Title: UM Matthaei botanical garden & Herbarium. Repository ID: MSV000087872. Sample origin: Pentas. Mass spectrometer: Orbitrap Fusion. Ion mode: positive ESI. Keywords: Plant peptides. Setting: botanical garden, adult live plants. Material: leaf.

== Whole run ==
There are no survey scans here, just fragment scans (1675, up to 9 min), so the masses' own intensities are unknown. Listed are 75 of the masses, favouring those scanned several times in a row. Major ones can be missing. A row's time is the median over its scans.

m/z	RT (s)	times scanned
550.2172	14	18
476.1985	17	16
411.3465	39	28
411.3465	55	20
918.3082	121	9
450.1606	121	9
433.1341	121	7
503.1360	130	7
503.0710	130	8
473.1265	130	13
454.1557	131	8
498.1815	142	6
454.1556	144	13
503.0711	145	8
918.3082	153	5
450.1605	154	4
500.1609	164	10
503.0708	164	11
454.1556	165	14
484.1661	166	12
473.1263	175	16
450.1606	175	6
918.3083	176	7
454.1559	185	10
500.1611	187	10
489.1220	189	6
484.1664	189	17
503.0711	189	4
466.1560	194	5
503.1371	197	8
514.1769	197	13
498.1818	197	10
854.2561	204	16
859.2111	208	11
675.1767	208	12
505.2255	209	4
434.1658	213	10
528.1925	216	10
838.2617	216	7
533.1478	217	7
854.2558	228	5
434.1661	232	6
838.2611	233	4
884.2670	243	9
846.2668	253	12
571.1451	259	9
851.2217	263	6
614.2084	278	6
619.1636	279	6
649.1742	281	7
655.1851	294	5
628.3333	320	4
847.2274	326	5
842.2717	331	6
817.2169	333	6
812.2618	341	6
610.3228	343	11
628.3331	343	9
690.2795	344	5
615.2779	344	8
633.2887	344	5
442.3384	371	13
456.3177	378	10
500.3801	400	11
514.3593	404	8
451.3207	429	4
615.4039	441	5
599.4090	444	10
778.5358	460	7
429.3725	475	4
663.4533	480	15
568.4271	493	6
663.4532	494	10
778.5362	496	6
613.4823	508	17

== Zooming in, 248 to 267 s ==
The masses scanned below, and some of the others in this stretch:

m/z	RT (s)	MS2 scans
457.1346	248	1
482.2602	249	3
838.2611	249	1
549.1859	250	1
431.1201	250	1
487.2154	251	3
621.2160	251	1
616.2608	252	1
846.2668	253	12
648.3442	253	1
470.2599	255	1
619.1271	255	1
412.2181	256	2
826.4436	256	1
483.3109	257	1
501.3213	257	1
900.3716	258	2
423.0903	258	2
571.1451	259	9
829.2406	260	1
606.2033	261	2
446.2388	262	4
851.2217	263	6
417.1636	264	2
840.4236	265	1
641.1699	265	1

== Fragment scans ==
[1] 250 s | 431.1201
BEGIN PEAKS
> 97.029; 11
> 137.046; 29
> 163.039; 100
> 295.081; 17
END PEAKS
Likely formula C19H18N4O8 ([M+H]+, ion C19H19N4O8+).
Annotated peaks:
  295.081 = C14H15O7+
  163.039 = C9H7O3+
  137.046 = C5H5N4O+
  97.029 = C5H5O2+

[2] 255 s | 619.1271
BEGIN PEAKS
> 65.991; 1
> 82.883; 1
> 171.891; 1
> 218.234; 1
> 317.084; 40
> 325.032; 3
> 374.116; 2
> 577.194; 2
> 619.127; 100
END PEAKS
Composition C26H28NaO16+; not identified further.
Ranked candidates for C26H28O16 [M+Na]+:
  O=c1c(O)c(-c2ccc(O)c(O)c2)oc2cc(OC3OC(CO)C(O)C(OC4OCC(O)C(O)C4O)C3O)cc(O)c12: 0.14
  Quercetin 3-sambubioside, O=c1c(OC2OC(CO)C(O)C(O)C2OC2OCC(O)C(O)C2O)c(-c2ccc(O)c(O)c2)oc2cc(O)cc(O)c12: 0.09
  O=c1c(OC2OC(COC3OCC(O)(CO)C3O)C(O)C(O)C2O)c(-c2ccc(O)c(O)c2)oc2cc(O)cc(O)c12: 0.08
  Quercetin-3-O-vicianoside, O=c1c(OC2OC(COC3OCC(O)C(O)C3O)C(O)C(O)C2O)c(-c2ccc(O)c(O)c2)oc2cc(O)cc(O)c12: 0.07
  O=c1c(O)c(-c2ccc(O)c(O)c2)oc2cc(OC3OC(COC4OCC(O)C(O)C4O)C(O)C(O)C3O)cc(O)c12: 0.07
  something else: 0.55
Annotated peaks:
  619.127 = C26H28NaO16+ precursor
  325.032 = C15H10NaO7+
  317.084 = C11H18NaO9+

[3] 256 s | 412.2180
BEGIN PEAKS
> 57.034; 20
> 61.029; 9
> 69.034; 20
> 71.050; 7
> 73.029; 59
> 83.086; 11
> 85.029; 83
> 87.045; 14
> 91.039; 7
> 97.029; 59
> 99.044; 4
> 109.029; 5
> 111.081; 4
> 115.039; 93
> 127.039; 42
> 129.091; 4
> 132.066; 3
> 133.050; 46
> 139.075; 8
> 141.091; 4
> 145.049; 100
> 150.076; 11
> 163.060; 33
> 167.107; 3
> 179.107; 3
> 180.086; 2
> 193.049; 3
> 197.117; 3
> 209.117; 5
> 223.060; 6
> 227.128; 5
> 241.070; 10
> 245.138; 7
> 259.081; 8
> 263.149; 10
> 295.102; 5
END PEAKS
C17H30O10, seen as [M+NH4]+. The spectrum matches 3-Hexenylvicianoside, CCC=CCCOC1OC(COC2OCC(O)C(O)C2O)C(O)C(O)C1O (MSI level 2). Isomers are not excluded.
Annotated peaks:
  295.102 = C11H19O9+
  263.149 = C12H23O6+
  245.138 = C12H21O5+
  223.060 = C11H11O5+
  209.117 = C12H17O3+
  197.117 = C11H17O3+
  193.049 = C10H9O4+
  179.107 = C11H15O2+
  163.060 = C6H11O5+
  150.076 = C5H12NO4+
  145.049 = C6H9O4+
  141.091 = C8H13O2+
  139.075 = C8H11O2+
  133.050 = C5H9O4+
  129.091 = C7H13O2+
  127.039 = C6H7O3+
  115.039 = C5H7O3+
  111.081 = C7H11O+
  109.029 = C6H5O2+
  99.044 = C5H7O2+
  97.029 = C5H5O2+
  91.039 = C3H7O3+
  85.029 = C4H5O2+
  83.086 = C6H11+
  73.029 = C3H5O2+
  71.050 = C4H7O+
  69.034 = C4H5O+
  61.029 = C2H5O2+
  57.034 = C3H5O+

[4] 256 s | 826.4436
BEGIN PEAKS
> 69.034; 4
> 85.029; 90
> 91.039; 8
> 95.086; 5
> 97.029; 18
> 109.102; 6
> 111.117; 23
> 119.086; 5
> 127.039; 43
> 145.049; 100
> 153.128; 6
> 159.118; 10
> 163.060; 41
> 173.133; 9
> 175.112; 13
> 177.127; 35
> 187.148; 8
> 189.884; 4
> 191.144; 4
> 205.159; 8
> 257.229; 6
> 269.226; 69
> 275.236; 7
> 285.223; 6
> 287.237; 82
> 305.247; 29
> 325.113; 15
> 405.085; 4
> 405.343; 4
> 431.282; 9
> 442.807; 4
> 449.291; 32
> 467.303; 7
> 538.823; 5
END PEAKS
Likely formula C38H64O18 ([M+NH4]+, ion C38H68NO18+). Likely class: Prenol lipids.
Annotated peaks:
  467.303 = C26H43O7+
  449.291 = C26H41O6+
  325.113 = C12H21O10+
  305.247 = C20H33O2+
  287.237 = C20H31O+
  285.223 = C20H29O+
  269.226 = C20H29+
  205.159 = C14H21O+
  191.144 = C13H19O+
  187.148 = C14H19+
  177.127 = C12H17O+
  175.112 = C12H15O+
  173.133 = C13H17+
  163.060 = C6H11O5+
  159.118 = C12H15+
  153.128 = C10H17O+
  145.049 = C6H9O4+
  127.039 = C6H7O3+
  119.086 = C9H11+
  111.117 = C8H15+
  109.102 = C8H13+
  97.029 = C5H5O2+
  95.086 = C7H11+
  91.039 = C3H7O3+
  85.029 = C4H5O2+
  69.034 = C4H5O+

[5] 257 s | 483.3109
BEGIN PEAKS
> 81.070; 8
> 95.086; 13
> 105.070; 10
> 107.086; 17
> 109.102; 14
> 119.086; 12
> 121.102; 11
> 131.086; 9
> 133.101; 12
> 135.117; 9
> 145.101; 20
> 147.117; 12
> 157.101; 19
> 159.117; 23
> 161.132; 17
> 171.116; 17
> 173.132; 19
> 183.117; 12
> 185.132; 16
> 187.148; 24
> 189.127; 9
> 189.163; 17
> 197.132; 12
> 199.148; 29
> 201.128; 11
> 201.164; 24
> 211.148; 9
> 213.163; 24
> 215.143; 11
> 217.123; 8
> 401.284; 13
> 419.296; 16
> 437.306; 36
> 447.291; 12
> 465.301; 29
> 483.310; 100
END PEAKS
Ion formula probably C30H43O5+. This spectrum alone may not be enough to confirm it.
Annotated peaks:
  483.310 = C30H43O5+ precursor
  465.301 = C30H41O4+ loss of H2O
  447.291 = C30H39O3+ loss of 2 H2O
  437.306 = C29H41O3+ loss of CH2O2
  419.296 = C29H39O2+ loss of CH2O2 + H2O
  401.284 = C29H37O+
  217.123 = C14H17O2+
  215.143 = C15H19O+
  213.163 = C16H21+
  211.148 = C16H19+
  201.164 = C15H21+
  201.128 = C14H17O+
  199.148 = C15H19+
  197.132 = C15H17+
  189.163 = C14H21+
  189.127 = C13H17O+
  187.148 = C14H19+
  185.132 = C14H17+
  183.117 = C14H15+
  173.132 = C13H17+
  171.116 = C13H15+
  161.132 = C12H17+
  159.117 = C12H15+
  157.101 = C12H13+
  147.117 = C11H15+
  145.101 = C11H13+
  135.117 = C10H15+
  133.101 = C10H13+
  131.086 = C10H11+
  121.102 = C9H13+
  119.086 = C9H11+
  109.102 = C8H13+
  107.086 = C8H11+
  105.070 = C8H9+
  95.086 = C7H11+
  81.070 = C6H9+

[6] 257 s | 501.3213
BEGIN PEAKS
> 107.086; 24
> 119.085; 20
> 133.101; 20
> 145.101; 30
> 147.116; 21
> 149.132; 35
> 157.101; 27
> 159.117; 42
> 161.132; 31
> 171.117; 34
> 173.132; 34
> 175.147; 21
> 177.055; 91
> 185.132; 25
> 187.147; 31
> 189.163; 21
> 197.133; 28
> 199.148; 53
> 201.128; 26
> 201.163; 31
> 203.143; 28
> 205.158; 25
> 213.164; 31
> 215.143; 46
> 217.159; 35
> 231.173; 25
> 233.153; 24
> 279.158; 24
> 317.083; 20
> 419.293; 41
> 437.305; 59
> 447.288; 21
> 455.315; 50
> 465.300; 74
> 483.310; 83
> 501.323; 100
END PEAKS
Composition C30H45O6+; not identified further.
Annotated peaks:
  501.323 = C30H45O6+ precursor
  483.310 = C30H43O5+ loss of H2O
  465.300 = C30H41O4+ loss of 2 H2O
  455.315 = C29H43O4+ loss of CH2O2
  447.288 = C30H39O3+ loss of 3 H2O
  437.305 = C29H41O3+ loss of CH2O2 + H2O
  419.293 = C29H39O2+
  233.153 = C15H21O2+
  217.159 = C15H21O+
  215.143 = C15H19O+
  213.164 = C16H21+
  203.143 = C14H19O+
  201.163 = C15H21+
  201.128 = C14H17O+
  199.148 = C15H19+
  197.133 = C15H17+
  187.147 = C14H19+
  177.055 = C10H9O3+
  173.132 = C13H17+
  171.117 = C13H15+
  161.132 = C12H17+
  159.117 = C12H15+
  157.101 = C12H13+
  149.132 = C11H17+
  147.116 = C11H15+
  145.101 = C11H13+
  133.101 = C10H13+
  119.085 = C9H11+
  107.086 = C8H11+

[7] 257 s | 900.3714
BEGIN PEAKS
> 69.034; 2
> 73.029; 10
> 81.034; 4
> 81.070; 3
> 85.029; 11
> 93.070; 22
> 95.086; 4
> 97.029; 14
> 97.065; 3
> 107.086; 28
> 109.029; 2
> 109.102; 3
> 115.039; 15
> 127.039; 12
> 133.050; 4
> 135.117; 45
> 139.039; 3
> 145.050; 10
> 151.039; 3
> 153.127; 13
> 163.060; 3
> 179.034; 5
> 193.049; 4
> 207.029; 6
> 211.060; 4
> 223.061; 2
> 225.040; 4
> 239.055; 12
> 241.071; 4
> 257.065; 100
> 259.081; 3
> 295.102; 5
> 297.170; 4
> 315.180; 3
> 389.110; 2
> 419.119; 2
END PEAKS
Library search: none. Formula: undetermined. By mass alone: 135.117 C10H15+, 127.039 C6H7O3+, 115.039 C5H7O3+, 107.086 C8H11+, 97.029 C5H5O2+, 93.070 C7H9+, 85.029 C4H5O2+, 73.029 C3H5O2+.

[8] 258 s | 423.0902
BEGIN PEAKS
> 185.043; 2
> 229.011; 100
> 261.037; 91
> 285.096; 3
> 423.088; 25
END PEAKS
Ion formula probably C17H20NaO11+.
Annotated peaks:
  423.088 = C17H20NaO11+ precursor
  261.037 = C11H10NaO6+
  229.011 = C10H6NaO5+

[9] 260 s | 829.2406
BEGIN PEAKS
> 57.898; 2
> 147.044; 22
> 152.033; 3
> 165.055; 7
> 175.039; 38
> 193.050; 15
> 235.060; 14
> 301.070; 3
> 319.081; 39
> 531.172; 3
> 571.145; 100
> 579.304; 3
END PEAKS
[M+H]+ of C36H44O22; a weak lead is CC(=O)OCC1=CC(O)C2C(C(=O)OC3C(OC4OC=C5C(=O)OC6C=C(COC(C)=O)C4C56)OC(CO)C(O)C3O)=COC(OC3OC(CO)C(O)C(O)C3O)C12 or something close to it.
Ranked candidates for C36H44O22 [M+H]+:
  CC(=O)OCC1=CC(O)C2C(C(=O)OC3C(OC4OC=C5C(=O)OC6C=C(COC(C)=O)C4C56)OC(CO)C(O)C3O)=COC(OC3OC(CO)C(O)C(O)C3O)C12: 0.34
  CC(=O)OCC1=CC(O)C2C(C(=O)OCC3OC(OC4OC=C5C(=O)OC6C=C(COC(C)=O)C4C56)C(O)C(O)C3O)=COC(OC3OC(CO)C(O)C(O)C3O)C12: 0.21
  something else: 0.45
Annotated peaks:
  571.145 = C28H27O13+
  319.081 = C16H15O7+
  235.060 = C12H11O5+
  193.050 = C10H9O4+
  175.039 = C10H7O3+
  165.055 = C9H9O3+
  147.044 = C9H7O2+

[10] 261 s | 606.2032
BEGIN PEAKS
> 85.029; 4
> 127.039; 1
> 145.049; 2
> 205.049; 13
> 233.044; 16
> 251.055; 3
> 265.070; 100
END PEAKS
Likely formula C25H32O16 ([M+NH4]+, ion C25H36NO16+).
Annotated peaks:
  265.070 = C13H13O6+
  233.044 = C12H9O5+
  205.049 = C11H9O4+
  85.029 = C4H5O2+

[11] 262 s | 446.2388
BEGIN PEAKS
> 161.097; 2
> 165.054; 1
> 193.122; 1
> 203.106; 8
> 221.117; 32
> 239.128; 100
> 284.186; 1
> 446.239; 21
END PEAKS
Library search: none. Candidate ion formulas, none certain: C21H36NO9+, score 0.87. If right, neutral C21H32O9, [M+NH4]+. Assuming C21H36NO9+: assigned ions: 239.128 C13H19O4+, 221.117 C13H17O3+, 203.106 C13H15O2+.

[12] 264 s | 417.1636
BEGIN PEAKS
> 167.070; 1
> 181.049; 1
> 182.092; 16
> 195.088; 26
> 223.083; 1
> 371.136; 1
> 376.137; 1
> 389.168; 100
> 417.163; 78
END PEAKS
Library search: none. Candidate ion formulas, none certain: C19H26N2NaO7+, score 0.18.

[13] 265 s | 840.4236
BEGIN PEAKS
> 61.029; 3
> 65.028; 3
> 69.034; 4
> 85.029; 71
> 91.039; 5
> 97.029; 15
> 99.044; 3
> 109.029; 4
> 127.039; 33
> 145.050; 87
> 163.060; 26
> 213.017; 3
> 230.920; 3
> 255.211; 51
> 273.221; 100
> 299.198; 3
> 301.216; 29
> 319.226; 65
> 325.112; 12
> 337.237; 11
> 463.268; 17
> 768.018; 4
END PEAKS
[M+NH4]+ of C38H62O19; a weak lead is CC1(C(=O)O)CCCC2(C)C3CCC4(OC5OC(CO)C(O)C(OC6OC(CO)C(O)C(O)C6O)C5OC5OC(CO)C(O)C(O)C5O)CC3(CCC12)CC4(C)O or something close to it.
Ranked candidates for C38H62O19 [M+NH4]+:
  CC1(C(=O)O)CCCC2(C)C3CCC4(OC5OC(CO)C(O)C(OC6OC(CO)C(O)C(O)C6O)C5OC5OC(CO)C(O)C(O)C5O)CC3(CCC12)CC4(C)O: 0.23
  CC1(C(=O)OC2OC(CO)C(O)C(O)C2O)CCCC2(C)C3CCC4(OC5OC(CO)C(O)C(O)C5OC5OC(CO)C(O)C(O)C5O)CC3(CCC12)CC4(C)O: 0.14
  something else: 0.63
Annotated peaks:
  463.268 = C26H39O7+
  337.237 = C20H33O4+
  325.112 = C12H21O10+
  319.226 = C20H31O3+
  301.216 = C20H29O2+
  273.221 = C19H29O+
  255.211 = C19H27+
  163.060 = C6H11O5+
  145.050 = C6H9O4+
  127.039 = C6H7O3+
  97.029 = C5H5O2+
  91.039 = C3H7O3+
  85.029 = C4H5O2+

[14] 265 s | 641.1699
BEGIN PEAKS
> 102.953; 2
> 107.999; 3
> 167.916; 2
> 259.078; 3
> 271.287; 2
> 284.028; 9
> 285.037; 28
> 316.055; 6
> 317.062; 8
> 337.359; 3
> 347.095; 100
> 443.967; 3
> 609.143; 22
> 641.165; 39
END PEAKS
Likely formula C26H34O17 ([M+Na]+, ion C26H34NaO17+).
Annotated peaks:
  641.165 = C26H34NaO17+ precursor
  609.143 = C25H30NaO16+ loss of CH4O
  347.095 = C12H20NaO10+
  285.037 = C13H10NaO6+

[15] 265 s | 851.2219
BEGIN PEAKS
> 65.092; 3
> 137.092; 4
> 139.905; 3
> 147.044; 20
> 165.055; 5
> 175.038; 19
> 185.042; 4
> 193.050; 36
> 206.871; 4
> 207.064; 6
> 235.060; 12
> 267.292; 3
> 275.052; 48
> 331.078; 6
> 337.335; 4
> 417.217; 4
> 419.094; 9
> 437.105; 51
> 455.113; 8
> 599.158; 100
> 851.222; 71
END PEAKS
Elutes with scan 9, and together they fit one molecule, C36H44O22, as [M+H]+ there and [M+Na]+ here. The ion is then C36H44NaO22+.
Annotated peaks:
  851.222 = C36H44NaO22+ precursor
  437.105 = C18H22NaO11+
  417.217 = C29H30NaO+
  331.078 = C15H16NaO7+
  275.052 = C12H12NaO6+
  235.060 = C12H11O5+
  207.064 = C9H12NaO4+
  193.050 = C10H9O4+
  185.042 = C6H10NaO5+
  175.038 = C10H7O3+
  165.055 = C9H9O3+
  147.044 = C9H7O2+

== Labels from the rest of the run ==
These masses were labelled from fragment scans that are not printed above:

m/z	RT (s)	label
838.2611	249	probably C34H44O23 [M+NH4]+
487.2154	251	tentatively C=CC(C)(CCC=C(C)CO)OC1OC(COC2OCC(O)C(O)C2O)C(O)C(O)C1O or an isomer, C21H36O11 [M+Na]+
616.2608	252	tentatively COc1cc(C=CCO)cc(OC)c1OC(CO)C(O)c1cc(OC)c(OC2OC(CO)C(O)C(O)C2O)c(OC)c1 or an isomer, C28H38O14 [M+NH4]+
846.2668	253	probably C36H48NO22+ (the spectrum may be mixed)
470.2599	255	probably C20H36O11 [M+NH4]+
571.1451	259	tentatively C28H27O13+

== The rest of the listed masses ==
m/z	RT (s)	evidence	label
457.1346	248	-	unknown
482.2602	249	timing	probably [M+NH4]+ of the molecule that gives 487.2154 (C21H36O11)
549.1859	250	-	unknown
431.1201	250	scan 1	probably C19H18N4O8 [M+H]+
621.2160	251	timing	probably [M+Na]+ of the molecule that gives 616.2608 (C28H38O14)
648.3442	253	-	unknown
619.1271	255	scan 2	C26H28NaO16+
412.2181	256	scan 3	putatively 3-Hexenylvicianoside or an isomer, C17H30O10 [M+NH4]+
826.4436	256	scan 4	probably C38H64O18 [M+NH4]+
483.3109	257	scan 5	tentatively C30H43O5+
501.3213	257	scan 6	C30H45O6+
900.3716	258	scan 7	unknown
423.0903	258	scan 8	tentatively C17H20NaO11+
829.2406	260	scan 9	tentatively CC(=O)OCC1=CC(O)C2C(C(=O)OC3C(OC4OC=C5C(=O)OC6C=C(COC(C)=O)C4C56)OC(CO)C(O)C3O)=COC(OC3OC(CO)C(O)C(O)C3O)C12 or an isomer, C36H44O22 [M+H]+
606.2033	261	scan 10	probably C25H32O16 [M+NH4]+
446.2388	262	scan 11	unknown
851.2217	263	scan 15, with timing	probably [M+Na]+ of the molecule that gives 829.2406 (C36H44O22)
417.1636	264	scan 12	unknown
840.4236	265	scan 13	tentatively CC1(C(=O)O)CCCC2(C)C3CCC4(OC5OC(CO)C(O)C(OC6OC(CO)C(O)C(O)C6O)C5OC5OC(CO)C(O)C(O)C5O)CC3(CCC12)CC4(C)O or an isomer, C38H62O19 [M+NH4]+
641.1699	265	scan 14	probably C26H34O17 [M+Na]+

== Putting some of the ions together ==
- At 251 s, 2 masses probably come from one molecule, tentatively C=CC(C)(CCC=C(C)CO)OC1OC(COC2OCC(O)C(O)C2O)C(O)C(O)C1O or an isomer (C21H36O11): 487.2154 [M+Na]+ and 482.2602 [M+NH4]+.
- At 252 s, 2 masses probably come from one molecule, tentatively COc1cc(C=CCO)cc(OC)c1OC(CO)C(O)c1cc(OC)c(OC2OC(CO)C(O)C(O)C2O)c(OC)c1 or an isomer (C28H38O14): 616.2608 [M+NH4]+ and 621.2160 [M+Na]+.
- At 260 s, 2 masses probably come from one molecule, tentatively CC(=O)OCC1=CC(O)C2C(C(=O)OC3C(OC4OC=C5C(=O)OC6C=C(COC(C)=O)C4C56)OC(CO)C(O)C3O)=COC(OC3OC(CO)C(O)C(O)C3O)C12 or an isomer (C36H44O22): 829.2406 [M+H]+ and 851.2217 [M+Na]+.